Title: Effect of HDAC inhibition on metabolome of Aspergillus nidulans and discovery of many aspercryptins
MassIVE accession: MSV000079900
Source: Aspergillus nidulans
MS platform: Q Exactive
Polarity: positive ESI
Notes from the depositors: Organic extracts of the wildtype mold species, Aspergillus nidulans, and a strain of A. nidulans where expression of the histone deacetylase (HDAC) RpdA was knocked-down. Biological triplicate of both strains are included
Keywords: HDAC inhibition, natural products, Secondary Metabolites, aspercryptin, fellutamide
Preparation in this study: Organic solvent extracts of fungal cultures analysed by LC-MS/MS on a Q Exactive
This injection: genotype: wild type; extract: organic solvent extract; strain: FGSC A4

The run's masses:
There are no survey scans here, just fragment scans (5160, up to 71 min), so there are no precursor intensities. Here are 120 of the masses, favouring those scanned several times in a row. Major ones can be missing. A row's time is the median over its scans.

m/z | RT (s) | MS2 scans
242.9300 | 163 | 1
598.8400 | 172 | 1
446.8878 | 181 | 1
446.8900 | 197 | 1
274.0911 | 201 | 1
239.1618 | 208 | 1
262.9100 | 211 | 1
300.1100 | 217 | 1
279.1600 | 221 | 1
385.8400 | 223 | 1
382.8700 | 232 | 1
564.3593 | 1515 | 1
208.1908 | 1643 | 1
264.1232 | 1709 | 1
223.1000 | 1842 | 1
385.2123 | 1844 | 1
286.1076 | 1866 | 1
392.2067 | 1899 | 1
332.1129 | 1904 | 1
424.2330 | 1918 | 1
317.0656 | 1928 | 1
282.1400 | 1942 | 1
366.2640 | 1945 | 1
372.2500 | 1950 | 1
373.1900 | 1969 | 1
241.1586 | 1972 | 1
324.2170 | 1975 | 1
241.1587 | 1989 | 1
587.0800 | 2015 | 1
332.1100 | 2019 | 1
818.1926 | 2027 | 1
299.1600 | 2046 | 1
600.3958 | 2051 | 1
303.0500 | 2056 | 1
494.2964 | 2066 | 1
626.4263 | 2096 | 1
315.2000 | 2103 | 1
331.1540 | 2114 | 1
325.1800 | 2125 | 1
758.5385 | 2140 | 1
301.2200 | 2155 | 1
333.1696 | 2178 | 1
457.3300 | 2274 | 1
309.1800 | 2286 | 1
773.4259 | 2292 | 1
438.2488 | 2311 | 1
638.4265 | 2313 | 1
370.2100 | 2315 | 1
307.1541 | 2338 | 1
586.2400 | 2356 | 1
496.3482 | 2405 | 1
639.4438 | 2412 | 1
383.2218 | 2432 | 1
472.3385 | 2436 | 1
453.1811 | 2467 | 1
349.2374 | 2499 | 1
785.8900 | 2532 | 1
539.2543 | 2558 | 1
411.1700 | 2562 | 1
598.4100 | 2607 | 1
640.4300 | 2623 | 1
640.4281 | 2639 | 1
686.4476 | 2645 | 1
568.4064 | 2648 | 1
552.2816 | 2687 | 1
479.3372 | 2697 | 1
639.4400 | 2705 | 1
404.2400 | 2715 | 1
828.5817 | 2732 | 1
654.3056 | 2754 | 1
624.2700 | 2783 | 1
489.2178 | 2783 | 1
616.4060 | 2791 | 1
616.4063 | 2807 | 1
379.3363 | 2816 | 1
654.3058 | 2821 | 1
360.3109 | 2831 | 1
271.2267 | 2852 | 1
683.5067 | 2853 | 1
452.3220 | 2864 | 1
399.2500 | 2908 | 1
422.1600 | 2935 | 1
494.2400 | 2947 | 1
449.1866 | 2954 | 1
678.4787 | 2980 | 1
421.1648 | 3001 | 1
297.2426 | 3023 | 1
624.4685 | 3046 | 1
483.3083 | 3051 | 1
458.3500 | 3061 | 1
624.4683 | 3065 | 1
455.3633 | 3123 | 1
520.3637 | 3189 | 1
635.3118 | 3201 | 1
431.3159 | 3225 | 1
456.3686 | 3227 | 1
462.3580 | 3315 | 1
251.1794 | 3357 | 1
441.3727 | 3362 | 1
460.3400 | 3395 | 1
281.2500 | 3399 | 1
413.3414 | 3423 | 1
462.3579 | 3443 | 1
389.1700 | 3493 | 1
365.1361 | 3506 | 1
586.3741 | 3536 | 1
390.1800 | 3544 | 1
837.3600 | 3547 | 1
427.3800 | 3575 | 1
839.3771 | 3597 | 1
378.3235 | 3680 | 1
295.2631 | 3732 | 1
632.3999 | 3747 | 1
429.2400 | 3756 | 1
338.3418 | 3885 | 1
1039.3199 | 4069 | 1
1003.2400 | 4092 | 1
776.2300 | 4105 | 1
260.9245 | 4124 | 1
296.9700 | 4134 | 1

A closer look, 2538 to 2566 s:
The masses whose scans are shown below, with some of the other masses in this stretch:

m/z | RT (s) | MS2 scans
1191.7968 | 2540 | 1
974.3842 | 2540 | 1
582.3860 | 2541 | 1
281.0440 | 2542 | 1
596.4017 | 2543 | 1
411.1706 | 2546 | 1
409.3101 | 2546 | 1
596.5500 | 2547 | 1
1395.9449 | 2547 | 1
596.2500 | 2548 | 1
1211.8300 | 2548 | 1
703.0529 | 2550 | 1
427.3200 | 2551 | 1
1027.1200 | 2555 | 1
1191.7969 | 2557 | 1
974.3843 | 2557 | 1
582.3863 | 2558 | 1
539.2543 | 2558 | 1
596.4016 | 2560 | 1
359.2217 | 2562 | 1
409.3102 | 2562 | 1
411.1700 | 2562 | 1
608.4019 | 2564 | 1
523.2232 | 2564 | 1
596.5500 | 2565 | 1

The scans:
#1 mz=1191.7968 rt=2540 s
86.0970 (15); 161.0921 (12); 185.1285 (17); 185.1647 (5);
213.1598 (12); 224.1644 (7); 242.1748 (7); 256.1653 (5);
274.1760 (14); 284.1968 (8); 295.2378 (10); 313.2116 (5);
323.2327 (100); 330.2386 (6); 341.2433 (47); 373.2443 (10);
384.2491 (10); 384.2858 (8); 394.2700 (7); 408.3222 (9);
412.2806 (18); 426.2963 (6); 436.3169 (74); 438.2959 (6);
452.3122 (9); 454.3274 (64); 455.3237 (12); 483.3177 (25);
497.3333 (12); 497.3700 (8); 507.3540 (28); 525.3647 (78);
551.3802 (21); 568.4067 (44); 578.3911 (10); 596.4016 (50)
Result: Ion formula C60H107N10O14+; adduct and structure open. Confidence 0.98. Class: Peptidomimetics.
Peak assignments:
  284.1968 C14H26N3O3+
  224.1644 C13H22NO2+
  213.1598 C11H21N2O2+
  185.1647 C10H21N2O+
  185.1285 C9H17N2O2+
  161.0921 C6H13N2O3+
  86.0970 C5H12N+

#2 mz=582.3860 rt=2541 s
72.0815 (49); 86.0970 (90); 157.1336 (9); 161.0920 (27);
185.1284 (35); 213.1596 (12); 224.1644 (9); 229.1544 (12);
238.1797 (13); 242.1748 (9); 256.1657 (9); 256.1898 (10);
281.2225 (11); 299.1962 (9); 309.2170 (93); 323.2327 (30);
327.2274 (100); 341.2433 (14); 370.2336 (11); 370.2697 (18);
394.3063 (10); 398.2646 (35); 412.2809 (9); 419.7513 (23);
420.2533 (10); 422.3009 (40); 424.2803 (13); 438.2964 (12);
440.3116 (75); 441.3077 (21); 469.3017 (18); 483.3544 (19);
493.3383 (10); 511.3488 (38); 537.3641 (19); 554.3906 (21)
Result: Likely formula C29H51N5O7 ([M+H]+, ion C29H52N5O7+). Confidence 1.00. Class: Peptidomimetics.
Peak assignments:
  554.3906 C28H52N5O6+ loss of CO
  537.3641 C28H49N4O6+ loss of CH3NO
  511.3488 C26H47N4O6+ loss of C3H5NO
  493.3383 C26H45N4O5+ loss of C3H7NO2
  483.3544 C25H47N4O5+ loss of C4H5NO2
  469.3017 C23H41N4O6+
  441.3077 C22H41N4O5+
  440.3116 C23H42N3O5+
  438.2964 C23H40N3O5+
  424.2803 C22H38N3O5+
  422.3009 C23H40N3O4+
  420.2533 C27H34NO3+
  412.2809 C21H38N3O5+
  398.2646 C20H36N3O5+
  394.3063 C22H40N3O3+
  370.2697 C19H36N3O4+
  370.2336 C18H32N3O5+
  281.2225 C16H29N2O2+
  256.1657 C12H22N3O3+
  238.1797 C12H22N4O+•
  224.1644 C13H22NO2+
  213.1596 C11H21N2O2+
  185.1284 C9H17N2O2+
  161.0920 C6H13N2O3+
  157.1336 C8H17N2O+
  86.0970 C5H12N+
  72.0815 C4H10N+

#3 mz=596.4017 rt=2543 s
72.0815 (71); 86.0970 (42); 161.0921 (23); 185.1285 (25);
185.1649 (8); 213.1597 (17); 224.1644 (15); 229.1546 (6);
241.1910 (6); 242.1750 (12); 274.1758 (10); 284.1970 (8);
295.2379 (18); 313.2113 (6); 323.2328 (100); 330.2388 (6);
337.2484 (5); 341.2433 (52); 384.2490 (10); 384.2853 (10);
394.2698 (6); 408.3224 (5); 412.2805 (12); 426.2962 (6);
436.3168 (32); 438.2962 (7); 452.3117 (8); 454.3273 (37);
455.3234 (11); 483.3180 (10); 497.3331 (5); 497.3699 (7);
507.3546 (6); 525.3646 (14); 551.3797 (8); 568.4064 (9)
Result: Likely formula C30H53N5O7 ([M+H]+, ion C30H54N5O7+). Confidence 1.00. Class: Peptidomimetics.
Peak assignments:
  568.4064 C29H54N5O6+ loss of CO
  551.3797 C29H51N4O6+ loss of CH3NO
  525.3646 C27H49N4O6+ loss of C3H5NO
  507.3546 C27H47N4O5+ loss of C3H7NO2
  497.3699 C26H49N4O5+ loss of C4H5NO2
  497.3331 C25H45N4O6+ loss of C5H9NO
  483.3180 C24H43N4O6+
  455.3234 C23H43N4O5+
  454.3273 C24H44N3O5+
  452.3117 C24H42N3O5+
  438.2962 C23H40N3O5+
  436.3168 C24H42N3O4+
  426.2962 C22H40N3O5+
  412.2805 C21H38N3O5+
  408.3224 C23H42N3O3+
  394.2698 C21H36N3O4+
  384.2853 C20H38N3O4+
  384.2490 C19H34N3O5+
  330.2388 C16H32N3O4+
  284.1970 C14H26N3O3+
  274.1758 C12H24N3O4+
  242.1750 C13H24NO3+
  241.1910 C13H25N2O2+
  229.1546 C11H21N2O3+
  224.1644 C13H22NO2+
  213.1597 C11H21N2O2+
  185.1649 C10H21N2O+
  185.1285 C9H17N2O2+
  161.0921 C6H13N2O3+
  86.0970 C5H12N+
  72.0815 C4H10N+

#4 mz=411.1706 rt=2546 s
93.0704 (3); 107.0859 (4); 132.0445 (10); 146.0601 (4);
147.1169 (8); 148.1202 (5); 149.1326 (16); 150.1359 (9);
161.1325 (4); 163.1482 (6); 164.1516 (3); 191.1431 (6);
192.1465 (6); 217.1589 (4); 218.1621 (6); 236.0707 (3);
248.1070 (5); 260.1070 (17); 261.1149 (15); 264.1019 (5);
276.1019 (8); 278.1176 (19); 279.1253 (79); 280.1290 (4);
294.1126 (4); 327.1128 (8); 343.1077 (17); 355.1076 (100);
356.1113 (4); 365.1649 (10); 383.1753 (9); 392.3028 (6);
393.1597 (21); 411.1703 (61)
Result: Likely formula C26H22N2O3 ([M+H]+, ion C26H23N2O3+). Confidence 0.85.
Peak assignments:
  411.1703 precursor
  393.1597 C26H21N2O2+ loss of H2O
  383.1753 C25H23N2O2+ loss of CO
  365.1649 C25H21N2O+ loss of CH2O2
  355.1076 C22H15N2O3+ loss of C4H8
  343.1077 C21H15N2O3+ loss of C5H8
  327.1128 C21H15N2O2+ loss of C5H8O
  294.1126 C18H16NO3+
  279.1253 C18H17NO2+•
  278.1176 C18H16NO2+
  276.1019 C18H14NO2+
  264.1019 C17H14NO2+
  261.1149 C18H15NO+•
  260.1070 C18H14NO+
  248.1070 C17H14NO+
  147.1169 C11H15+
  132.0445 C8H6NO+

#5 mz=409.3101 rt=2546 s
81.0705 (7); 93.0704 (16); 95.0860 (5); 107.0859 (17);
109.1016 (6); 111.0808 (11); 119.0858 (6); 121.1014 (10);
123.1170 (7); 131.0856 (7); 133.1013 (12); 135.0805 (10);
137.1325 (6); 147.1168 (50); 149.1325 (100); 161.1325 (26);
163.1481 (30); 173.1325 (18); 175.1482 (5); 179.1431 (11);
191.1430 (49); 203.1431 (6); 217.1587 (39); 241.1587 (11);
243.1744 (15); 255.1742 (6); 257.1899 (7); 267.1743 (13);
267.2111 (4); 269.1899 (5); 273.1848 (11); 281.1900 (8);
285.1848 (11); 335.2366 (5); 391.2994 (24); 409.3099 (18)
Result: Ion formula C28H41O2+; adduct and structure open. Confidence 0.99.
Peak assignments:
  409.3099 precursor
  391.2994 C28H39O+ loss of H2O
  335.2366 C24H31O+ loss of C4H10O
  285.1848 C19H25O2+
  281.1900 C20H25O+
  273.1848 C18H25O2+
  269.1899 C19H25O+
  267.2111 C20H27+
  267.1743 C19H23O+
  257.1899 C18H25O+
  255.1742 C18H23O+
  243.1744 C17H23O+
  241.1587 C17H21O+
  217.1587 C15H21O+
  203.1431 C14H19O+
  191.1430 C13H19O+
  179.1431 C12H19O+
  175.1482 C13H19+
  173.1325 C13H17+
  163.1481 C12H19+
  161.1325 C12H17+
  149.1325 C11H17+
  147.1168 C11H15+
  137.1325 C10H17+
  135.0805 C9H11O+
  133.1013 C10H13+
  131.0856 C10H11+
  123.1170 C9H15+
  121.1014 C9H13+
  119.0858 C9H11+
  111.0808 C7H11O+
  109.1016 C8H13+
  107.0859 C8H11+
  95.0860 C7H11+
  93.0704 C7H9+
  81.0705 C6H9+

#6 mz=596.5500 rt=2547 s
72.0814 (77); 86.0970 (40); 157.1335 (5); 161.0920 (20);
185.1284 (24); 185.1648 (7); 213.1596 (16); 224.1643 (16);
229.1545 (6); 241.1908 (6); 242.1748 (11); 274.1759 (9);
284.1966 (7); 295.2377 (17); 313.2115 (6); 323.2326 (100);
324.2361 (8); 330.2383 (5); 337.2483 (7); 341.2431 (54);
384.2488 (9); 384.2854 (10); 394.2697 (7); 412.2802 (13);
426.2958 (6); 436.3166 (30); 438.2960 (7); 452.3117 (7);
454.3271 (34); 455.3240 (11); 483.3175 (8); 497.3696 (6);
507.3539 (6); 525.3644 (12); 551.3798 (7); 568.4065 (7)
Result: Small ions: 161.0920 C6H13N2O3+, 86.0970 C5H12N+, 72.0814 C4H10N+.

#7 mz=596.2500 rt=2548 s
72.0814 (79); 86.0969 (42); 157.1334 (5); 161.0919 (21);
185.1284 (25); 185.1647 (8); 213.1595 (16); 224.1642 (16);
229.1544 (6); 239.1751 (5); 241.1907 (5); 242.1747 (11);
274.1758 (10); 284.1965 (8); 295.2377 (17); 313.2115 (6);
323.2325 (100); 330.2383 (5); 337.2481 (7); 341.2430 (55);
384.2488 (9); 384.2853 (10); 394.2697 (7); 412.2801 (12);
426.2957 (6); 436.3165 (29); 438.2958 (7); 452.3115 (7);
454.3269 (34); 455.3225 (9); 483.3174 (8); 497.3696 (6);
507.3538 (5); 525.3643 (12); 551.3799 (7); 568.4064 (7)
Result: Small ions: 161.0919 C6H13N2O3+, 86.0969 C5H12N+, 72.0814 C4H10N+.

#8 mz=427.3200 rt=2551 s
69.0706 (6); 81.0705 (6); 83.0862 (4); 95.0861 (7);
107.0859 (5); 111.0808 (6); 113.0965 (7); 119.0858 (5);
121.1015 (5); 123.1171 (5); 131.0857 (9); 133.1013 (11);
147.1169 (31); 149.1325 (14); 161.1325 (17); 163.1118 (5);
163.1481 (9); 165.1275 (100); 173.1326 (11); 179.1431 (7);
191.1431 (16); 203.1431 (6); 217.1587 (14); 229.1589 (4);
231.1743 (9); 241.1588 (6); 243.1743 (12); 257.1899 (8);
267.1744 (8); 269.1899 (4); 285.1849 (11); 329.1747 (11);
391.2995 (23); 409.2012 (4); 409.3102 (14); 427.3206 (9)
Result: Ion formula C28H43O3+; adduct and structure open. Confidence 1.00.
Peak assignments:
  427.3206 precursor
  409.3102 C28H41O2+ loss of H2O
  391.2995 C28H39O+ loss of 2 H2O
  285.1849 C19H25O2+
  267.1744 C19H23O+
  257.1899 C18H25O+
  243.1743 C17H23O+
  241.1588 C17H21O+
  231.1743 C16H23O+
  217.1587 C15H21O+
  203.1431 C14H19O+
  191.1431 C13H19O+
  179.1431 C12H19O+
  173.1326 C13H17+
  165.1275 C11H17O+
  163.1481 C12H19+
  163.1118 C11H15O+
  161.1325 C12H17+
  149.1325 C11H17+
  147.1169 C11H15+
  133.1013 C10H13+
  131.0857 C10H11+
  123.1171 C9H15+
  121.1015 C9H13+
  119.0858 C9H11+
  113.0965 C7H13O+
  111.0808 C7H11O+
  107.0859 C8H11+
  95.0861 C7H11+
  81.0705 C6H9+
  69.0706 C5H9+

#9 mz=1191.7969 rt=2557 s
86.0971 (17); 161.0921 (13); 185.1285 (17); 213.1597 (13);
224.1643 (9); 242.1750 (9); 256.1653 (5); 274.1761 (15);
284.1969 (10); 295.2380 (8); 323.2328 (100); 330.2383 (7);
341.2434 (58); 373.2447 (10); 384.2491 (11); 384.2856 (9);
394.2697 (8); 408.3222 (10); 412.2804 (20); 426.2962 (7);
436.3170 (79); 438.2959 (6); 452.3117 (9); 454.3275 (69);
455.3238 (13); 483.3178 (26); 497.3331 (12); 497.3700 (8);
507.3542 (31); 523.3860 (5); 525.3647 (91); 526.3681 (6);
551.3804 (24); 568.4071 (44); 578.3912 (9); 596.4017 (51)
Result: Ion formula C60H107N10O14+; adduct and structure open. Confidence 0.98. Class: Peptidomimetics.
Peak assignments:
  373.2447 C17H33N4O5+
  295.2380 C17H31N2O2+
  284.1969 C14H26N3O3+
  274.1761 C12H24N3O4+
  242.1750 C13H24NO3+
  224.1643 C13H22NO2+
  213.1597 C11H21N2O2+
  185.1285 C9H17N2O2+
  161.0921 C6H13N2O3+
  86.0971 C5H12N+

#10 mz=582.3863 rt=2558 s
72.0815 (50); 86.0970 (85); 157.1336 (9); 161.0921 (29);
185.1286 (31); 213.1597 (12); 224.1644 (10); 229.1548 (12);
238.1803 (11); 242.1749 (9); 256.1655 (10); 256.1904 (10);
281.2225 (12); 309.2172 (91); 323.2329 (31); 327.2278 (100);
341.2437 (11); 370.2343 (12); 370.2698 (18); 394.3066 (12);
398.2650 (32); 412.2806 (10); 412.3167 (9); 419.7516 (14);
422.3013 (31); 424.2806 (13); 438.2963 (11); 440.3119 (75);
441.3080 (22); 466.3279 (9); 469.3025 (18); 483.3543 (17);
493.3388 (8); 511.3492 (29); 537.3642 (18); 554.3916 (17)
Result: Likely formula C29H51N5O7 ([M+H]+, ion C29H52N5O7+). Confidence 1.00.
Peak assignments:
  554.3916 C28H52N5O6+ loss of CO
  537.3642 C28H49N4O6+ loss of CH3NO
  511.3492 C26H47N4O6+ loss of C3H5NO
  493.3388 C26H45N4O5+ loss of C3H7NO2
  483.3543 C25H47N4O5+ loss of C4H5NO2
  469.3025 C23H41N4O6+
  466.3279 C25H44N3O5+
  441.3080 C22H41N4O5+
  440.3119 C23H42N3O5+
  438.2963 C23H40N3O5+
  424.2806 C22H38N3O5+
  422.3013 C23H40N3O4+
  412.3167 C22H42N3O4+
  412.2806 C21H38N3O5+
  398.2650 C20H36N3O5+
  394.3066 C22H40N3O3+
  370.2698 C19H36N3O4+
  370.2343 C18H32N3O5+
  341.2437 C18H33N2O4+
  323.2329 C18H31N2O3+
  309.2172 C17H29N2O3+
  281.2225 C16H29N2O2+
  256.1655 C12H22N3O3+
  238.1803 C14H24NO2+
  229.1548 C11H21N2O3+
  224.1644 C13H22NO2+
  213.1597 C11H21N2O2+
  185.1286 C9H17N2O2+
  161.0921 C6H13N2O3+
  157.1336 C8H17N2O+
  86.0970 C5H12N+
  72.0815 C4H10N+

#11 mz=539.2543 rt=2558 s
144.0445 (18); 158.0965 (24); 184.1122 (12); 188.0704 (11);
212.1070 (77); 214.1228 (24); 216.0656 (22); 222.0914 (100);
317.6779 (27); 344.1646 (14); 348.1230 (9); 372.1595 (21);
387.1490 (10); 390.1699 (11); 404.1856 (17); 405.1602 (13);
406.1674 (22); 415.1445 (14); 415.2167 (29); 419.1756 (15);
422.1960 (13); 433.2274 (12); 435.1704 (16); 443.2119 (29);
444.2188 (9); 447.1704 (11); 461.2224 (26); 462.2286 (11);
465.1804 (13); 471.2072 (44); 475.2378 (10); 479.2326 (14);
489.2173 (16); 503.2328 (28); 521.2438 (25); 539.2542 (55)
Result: Likely formula C33H34N2O5 ([M+H]+, ion C33H35N2O5+). Confidence 0.94.
Peak assignments:
  539.2542 precursor
  521.2438 C33H33N2O4+ loss of H2O
  503.2328 C33H31N2O3+ loss of 2 H2O
  489.2173 C32H29N2O3+
  479.2326 C31H31N2O3+ loss of C2H4O2
  475.2378 C32H31N2O2+ loss of CH2O2 + H2O
  471.2072 C32H27N2O2+
  465.1804 C29H25N2O4+ loss of C4H10O
  461.2224 C31H29N2O2+ loss of C2H6O3
  444.2188 C28H30NO4+ loss of C5H5NO
  443.2119 C31H27N2O+
  435.1704 C28H23N2O3+
  433.2274 C30H29N2O+
  422.1960 C25H28NO5+
  419.1756 C28H23N2O2+
  415.2167 C30H27N2+
  415.1445 C25H21NO5+•
  406.1674 C24H24NO5+
  405.1602 C27H21N2O2+
  404.1856 C25H26NO4+
  390.1699 C24H24NO4+
  387.1490 C24H21NO4+•
  372.1595 C24H22NO3+
  348.1230 C21H18NO4+
  344.1646 C23H22NO2+
  222.0914 C15H12NO+
  216.0656 C12H10NO3+
  214.1228 C14H16NO+
  212.1070 C14H14NO+
  188.0704 C11H10NO2+
  184.1122 C13H14N+
  158.0965 C11H12N+
  144.0445 C9H6NO+

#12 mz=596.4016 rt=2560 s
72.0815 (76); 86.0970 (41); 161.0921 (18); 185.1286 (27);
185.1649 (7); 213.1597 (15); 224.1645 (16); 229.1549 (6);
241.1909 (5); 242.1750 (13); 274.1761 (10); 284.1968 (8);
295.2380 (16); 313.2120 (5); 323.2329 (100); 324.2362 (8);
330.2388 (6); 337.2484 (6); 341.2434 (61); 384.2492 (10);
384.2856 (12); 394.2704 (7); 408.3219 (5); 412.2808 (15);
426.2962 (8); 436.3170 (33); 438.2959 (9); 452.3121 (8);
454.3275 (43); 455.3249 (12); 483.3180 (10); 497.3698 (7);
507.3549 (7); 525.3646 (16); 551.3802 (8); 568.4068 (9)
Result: Likely formula C30H53N5O7 ([M+H]+, ion C30H54N5O7+). Confidence 1.00. Class: Peptidomimetics.
Peak assignments:
  568.4068 C29H54N5O6+ loss of CO
  551.3802 C29H51N4O6+ loss of CH3NO
  525.3646 C27H49N4O6+ loss of C3H5NO
  507.3549 C27H47N4O5+ loss of C3H7NO2
  497.3698 C26H49N4O5+ loss of C4H5NO2
  483.3180 C24H43N4O6+
  455.3249 C23H43N4O5+
  454.3275 C24H44N3O5+
  452.3121 C24H42N3O5+
  438.2959 C23H40N3O5+
  436.3170 C24H42N3O4+
  426.2962 C22H40N3O5+
  412.2808 C21H38N3O5+
  408.3219 C23H42N3O3+
  394.2704 C21H36N3O4+
  384.2856 C20H38N3O4+
  384.2492 C19H34N3O5+
  330.2388 C16H32N3O4+
  295.2380 C17H31N2O2+
  284.1968 C14H26N3O3+
  274.1761 C12H24N3O4+
  242.1750 C13H24NO3+
  241.1909 C13H25N2O2+
  229.1549 C11H21N2O3+
  224.1645 C13H22NO2+
  213.1597 C11H21N2O2+
  185.1649 C10H21N2O+
  185.1286 C9H17N2O2+
  161.0921 C6H13N2O3+
  86.0970 C5H12N+
  72.0815 C4H10N+

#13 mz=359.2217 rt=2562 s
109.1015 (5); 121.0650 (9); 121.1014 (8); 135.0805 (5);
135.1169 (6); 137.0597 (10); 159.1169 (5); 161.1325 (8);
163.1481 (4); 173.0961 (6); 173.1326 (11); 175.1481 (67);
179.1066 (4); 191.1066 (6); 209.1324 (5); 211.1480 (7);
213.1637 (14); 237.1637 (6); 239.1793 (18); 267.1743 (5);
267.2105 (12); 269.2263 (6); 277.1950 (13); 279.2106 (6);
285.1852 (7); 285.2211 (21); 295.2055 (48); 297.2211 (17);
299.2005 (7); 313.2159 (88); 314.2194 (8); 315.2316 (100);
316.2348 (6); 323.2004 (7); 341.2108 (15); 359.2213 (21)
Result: Ion formula C22H31O4+; adduct and structure open. Confidence 1.00.
Peak assignments:
  359.2213 precursor
  341.2108 C22H29O3+ loss of H2O
  323.2004 C22H27O2+ loss of 2 H2O
  315.2316 C21H31O2+ loss of CO2
  313.2159 C21H29O2+ loss of CH2O2
  299.2005 C20H27O2+ loss of C2H4O2
  297.2211 C21H29O+ loss of CH2O3
  295.2055 C21H27O+ loss of CH2O2 + H2O
  285.2211 C20H29O+ loss of C2H2O3
  285.1852 C19H25O2+ loss of C3H6O2
  279.2106 C21H27+ loss of CH4O4
  277.1950 C21H25+
  269.2263 C20H29+ loss of C2H2O4
  267.2105 C20H27+ loss of C2H4O4
  267.1743 C19H23O+ loss of C3H8O3
  239.1793 C18H23+
  237.1637 C18H21+
  213.1637 C16H21+
  211.1480 C16H19+
  209.1324 C16H17+
  191.1066 C12H15O2+
  179.1066 C11H15O2+
  175.1481 C13H19+
  173.1326 C13H17+
  173.0961 C12H13O+
  163.1481 C12H19+
  161.1325 C12H17+
  159.1169 C12H15+
  137.0597 C8H9O2+
  135.1169 C10H15+
  135.0805 C9H11O+
  121.1014 C9H13+
  121.0650 C8H9O+
  109.1015 C8H13+

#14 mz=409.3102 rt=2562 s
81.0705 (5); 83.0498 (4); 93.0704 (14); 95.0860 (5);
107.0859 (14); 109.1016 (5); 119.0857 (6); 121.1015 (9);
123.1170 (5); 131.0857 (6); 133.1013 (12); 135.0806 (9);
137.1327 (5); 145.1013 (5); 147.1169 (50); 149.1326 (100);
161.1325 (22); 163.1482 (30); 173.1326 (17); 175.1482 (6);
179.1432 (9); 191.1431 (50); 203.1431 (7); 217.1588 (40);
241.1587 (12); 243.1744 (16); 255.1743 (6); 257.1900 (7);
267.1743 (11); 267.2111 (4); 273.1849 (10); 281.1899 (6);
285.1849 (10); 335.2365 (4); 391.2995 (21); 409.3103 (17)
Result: Ion formula C28H41O2+; adduct and structure open. Confidence 0.99.
Peak assignments:
  409.3103 precursor
  391.2995 C28H39O+ loss of H2O
  285.1849 C19H25O2+
  281.1899 C20H25O+
  273.1849 C18H25O2+
  267.2111 C20H27+
  267.1743 C19H23O+
  257.1900 C18H25O+
  255.1743 C18H23O+
  243.1744 C17H23O+
  241.1587 C17H21O+
  217.1588 C15H21O+
  203.1431 C14H19O+
  191.1431 C13H19O+
  179.1432 C12H19O+
  175.1482 C13H19+
  173.1326 C13H17+
  163.1482 C12H19+
  161.1325 C12H17+
  149.1326 C11H17+
  147.1169 C11H15+
  145.1013 C11H13+
  137.1327 C10H17+
  135.0806 C9H11O+
  133.1013 C10H13+
  131.0857 C10H11+
  123.1170 C9H15+
  121.1015 C9H13+
  119.0857 C9H11+
  109.1016 C8H13+
  107.0859 C8H11+
  95.0860 C7H11+
  93.0704 C7H9+
  83.0498 C5H7O+
  81.0705 C6H9+

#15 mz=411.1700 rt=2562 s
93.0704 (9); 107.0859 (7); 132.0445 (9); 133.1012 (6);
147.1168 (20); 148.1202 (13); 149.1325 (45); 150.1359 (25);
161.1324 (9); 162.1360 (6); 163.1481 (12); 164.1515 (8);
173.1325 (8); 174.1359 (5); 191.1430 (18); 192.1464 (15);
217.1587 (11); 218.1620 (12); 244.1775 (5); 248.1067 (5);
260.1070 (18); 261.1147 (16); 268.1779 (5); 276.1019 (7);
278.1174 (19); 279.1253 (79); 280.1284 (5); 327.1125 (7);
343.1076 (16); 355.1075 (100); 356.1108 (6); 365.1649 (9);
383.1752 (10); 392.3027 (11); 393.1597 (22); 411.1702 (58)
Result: Likely formula C26H22N2O3 ([M+H]+, ion C26H23N2O3+). Confidence 0.85.
Peak assignments:
  411.1702 precursor
  393.1597 C26H21N2O2+ loss of H2O
  383.1752 C25H23N2O2+ loss of CO
  365.1649 C25H21N2O+ loss of CH2O2
  355.1075 C22H15N2O3+ loss of C4H8
  343.1076 C21H15N2O3+ loss of C5H8
  327.1125 C21H15N2O2+ loss of C5H8O
  279.1253 C18H17NO2+•
  278.1174 C18H16NO2+
  276.1019 C18H14NO2+
  261.1147 C18H15NO+•
  260.1070 C18H14NO+
  248.1067 C17H14NO+
  147.1168 C11H15+
  133.1012 C10H13+
  132.0445 C8H6NO+
  107.0859 C8H11+
  93.0704 C7H9+

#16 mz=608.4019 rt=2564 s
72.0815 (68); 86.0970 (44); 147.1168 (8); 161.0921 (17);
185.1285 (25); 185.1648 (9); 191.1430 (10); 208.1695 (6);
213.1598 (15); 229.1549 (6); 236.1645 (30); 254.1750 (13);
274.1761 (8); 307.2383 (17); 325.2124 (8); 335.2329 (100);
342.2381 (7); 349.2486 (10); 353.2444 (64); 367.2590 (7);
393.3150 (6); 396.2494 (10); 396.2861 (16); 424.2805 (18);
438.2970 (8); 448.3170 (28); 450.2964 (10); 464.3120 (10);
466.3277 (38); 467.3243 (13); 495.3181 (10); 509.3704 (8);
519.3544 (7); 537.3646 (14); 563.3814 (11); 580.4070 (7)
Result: Likely formula C31H53N5O7 ([M+H]+, ion C31H54N5O7+). Confidence 0.99.
Peak assignments:
  580.4070 C30H54N5O6+ loss of CO
  563.3814 C30H51N4O6+ loss of CH3NO
  537.3646 C28H49N4O6+ loss of C3H5NO
  519.3544 C28H47N4O5+ loss of C3H7NO2
  509.3704 C27H49N4O5+ loss of C4H5NO2
  495.3181 C25H43N4O6+
  467.3243 C24H43N4O5+
  466.3277 C25H44N3O5+
  464.3120 C25H42N3O5+
  450.2964 C24H40N3O5+
  448.3170 C25H42N3O4+
  438.2970 C23H40N3O5+
  424.2805 C22H38N3O5+
  396.2861 C21H38N3O4+
  396.2494 C20H34N3O5+
  353.2444 C19H33N2O4+
  349.2486 C20H33N2O3+
  335.2329 C19H31N2O3+
  325.2124 C17H29N2O4+
  307.2383 C18H31N2O2+
  274.1761 C12H24N3O4+
  254.1750 C14H24NO3+
  236.1645 C14H22NO2+
  229.1549 C11H21N2O3+
  213.1598 C11H21N2O2+
  208.1695 C13H22NO+
  191.1430 C13H19O+
  185.1648 C10H21N2O+
  185.1285 C9H17N2O2+
  161.0921 C6H13N2O3+
  147.1168 C11H15+
  86.0970 C5H12N+
  72.0815 C4H10N+

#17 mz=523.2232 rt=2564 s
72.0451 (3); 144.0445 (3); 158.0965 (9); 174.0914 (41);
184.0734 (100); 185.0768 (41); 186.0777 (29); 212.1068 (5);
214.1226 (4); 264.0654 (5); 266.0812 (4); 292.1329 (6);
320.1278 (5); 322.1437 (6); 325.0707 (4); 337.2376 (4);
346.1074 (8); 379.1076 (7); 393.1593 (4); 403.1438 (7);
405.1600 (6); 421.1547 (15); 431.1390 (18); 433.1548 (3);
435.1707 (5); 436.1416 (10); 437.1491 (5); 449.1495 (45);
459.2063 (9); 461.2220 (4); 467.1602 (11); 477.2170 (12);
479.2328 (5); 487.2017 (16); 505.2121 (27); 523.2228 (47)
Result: Formula C25H27FN8O4 ([M+H]+), rings plus double bonds: 16. No structure assigned.
Peak assignments:
  523.2228 precursor
  505.2121 C25H26FN8O3+ loss of H2O
  487.2017 C25H24FN8O2+ loss of 2 H2O
  479.2328 C24H28FN8O2+ loss of CO2
  477.2170 C24H26FN8O2+ loss of CH2O2
  467.1602 C21H20FN8O4+ loss of C4H8
  461.2220 C24H26FN8O+ loss of CH2O3
  459.2063 C24H24FN8O+ loss of CH2O2 + H2O
  449.1495 C21H18FN8O3+ loss of C4H10O
  437.1491 C20H18FN8O3+ loss of C5H10O
  431.1390 C23H18FN5O3+•
  379.1076 C17H12FN8O2+
  174.0914 C11H12NO+
  158.0965 C11H12N+

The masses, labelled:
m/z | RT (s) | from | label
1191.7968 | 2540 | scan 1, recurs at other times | C60H107N10O14+ (perhaps background, or a peak's tail)
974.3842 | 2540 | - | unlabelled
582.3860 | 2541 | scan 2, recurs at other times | probably C29H51N5O7 [M+H]+ (perhaps background, or a peak's tail)
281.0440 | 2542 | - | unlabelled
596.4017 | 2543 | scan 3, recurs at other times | probably C30H53N5O7 [M+H]+ (perhaps background, or a peak's tail)
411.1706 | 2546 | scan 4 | probably C26H22N2O3 [M+H]+
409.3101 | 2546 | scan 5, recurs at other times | C28H41O2+ (perhaps background, or a peak's tail)
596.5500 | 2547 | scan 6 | unlabelled
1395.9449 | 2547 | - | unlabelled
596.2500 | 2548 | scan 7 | unlabelled
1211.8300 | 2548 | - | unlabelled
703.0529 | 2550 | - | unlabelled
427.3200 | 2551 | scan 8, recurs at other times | C28H43O3+ (perhaps background, or a peak's tail)
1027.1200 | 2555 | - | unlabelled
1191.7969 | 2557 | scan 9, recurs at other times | C60H107N10O14+ (perhaps background, or a peak's tail)
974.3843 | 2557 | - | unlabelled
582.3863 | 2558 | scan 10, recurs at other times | probably C29H51N5O7 [M+H]+ (perhaps background, or a peak's tail)
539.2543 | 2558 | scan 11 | probably C33H34N2O5 [M+H]+
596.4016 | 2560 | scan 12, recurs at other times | probably C30H53N5O7 [M+H]+ (perhaps background, or a peak's tail)
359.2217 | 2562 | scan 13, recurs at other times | C22H31O4+ (perhaps background, or a peak's tail)
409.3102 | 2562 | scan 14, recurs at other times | C28H41O2+ (perhaps background, or a peak's tail)
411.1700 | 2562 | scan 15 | probably C26H22N2O3 [M+H]+
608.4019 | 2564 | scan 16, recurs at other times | probably C31H53N5O7 [M+H]+ (perhaps background, or a peak's tail)
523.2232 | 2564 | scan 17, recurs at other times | probably C25H27FN8O4 [M+H]+ (perhaps background, or a peak's tail)
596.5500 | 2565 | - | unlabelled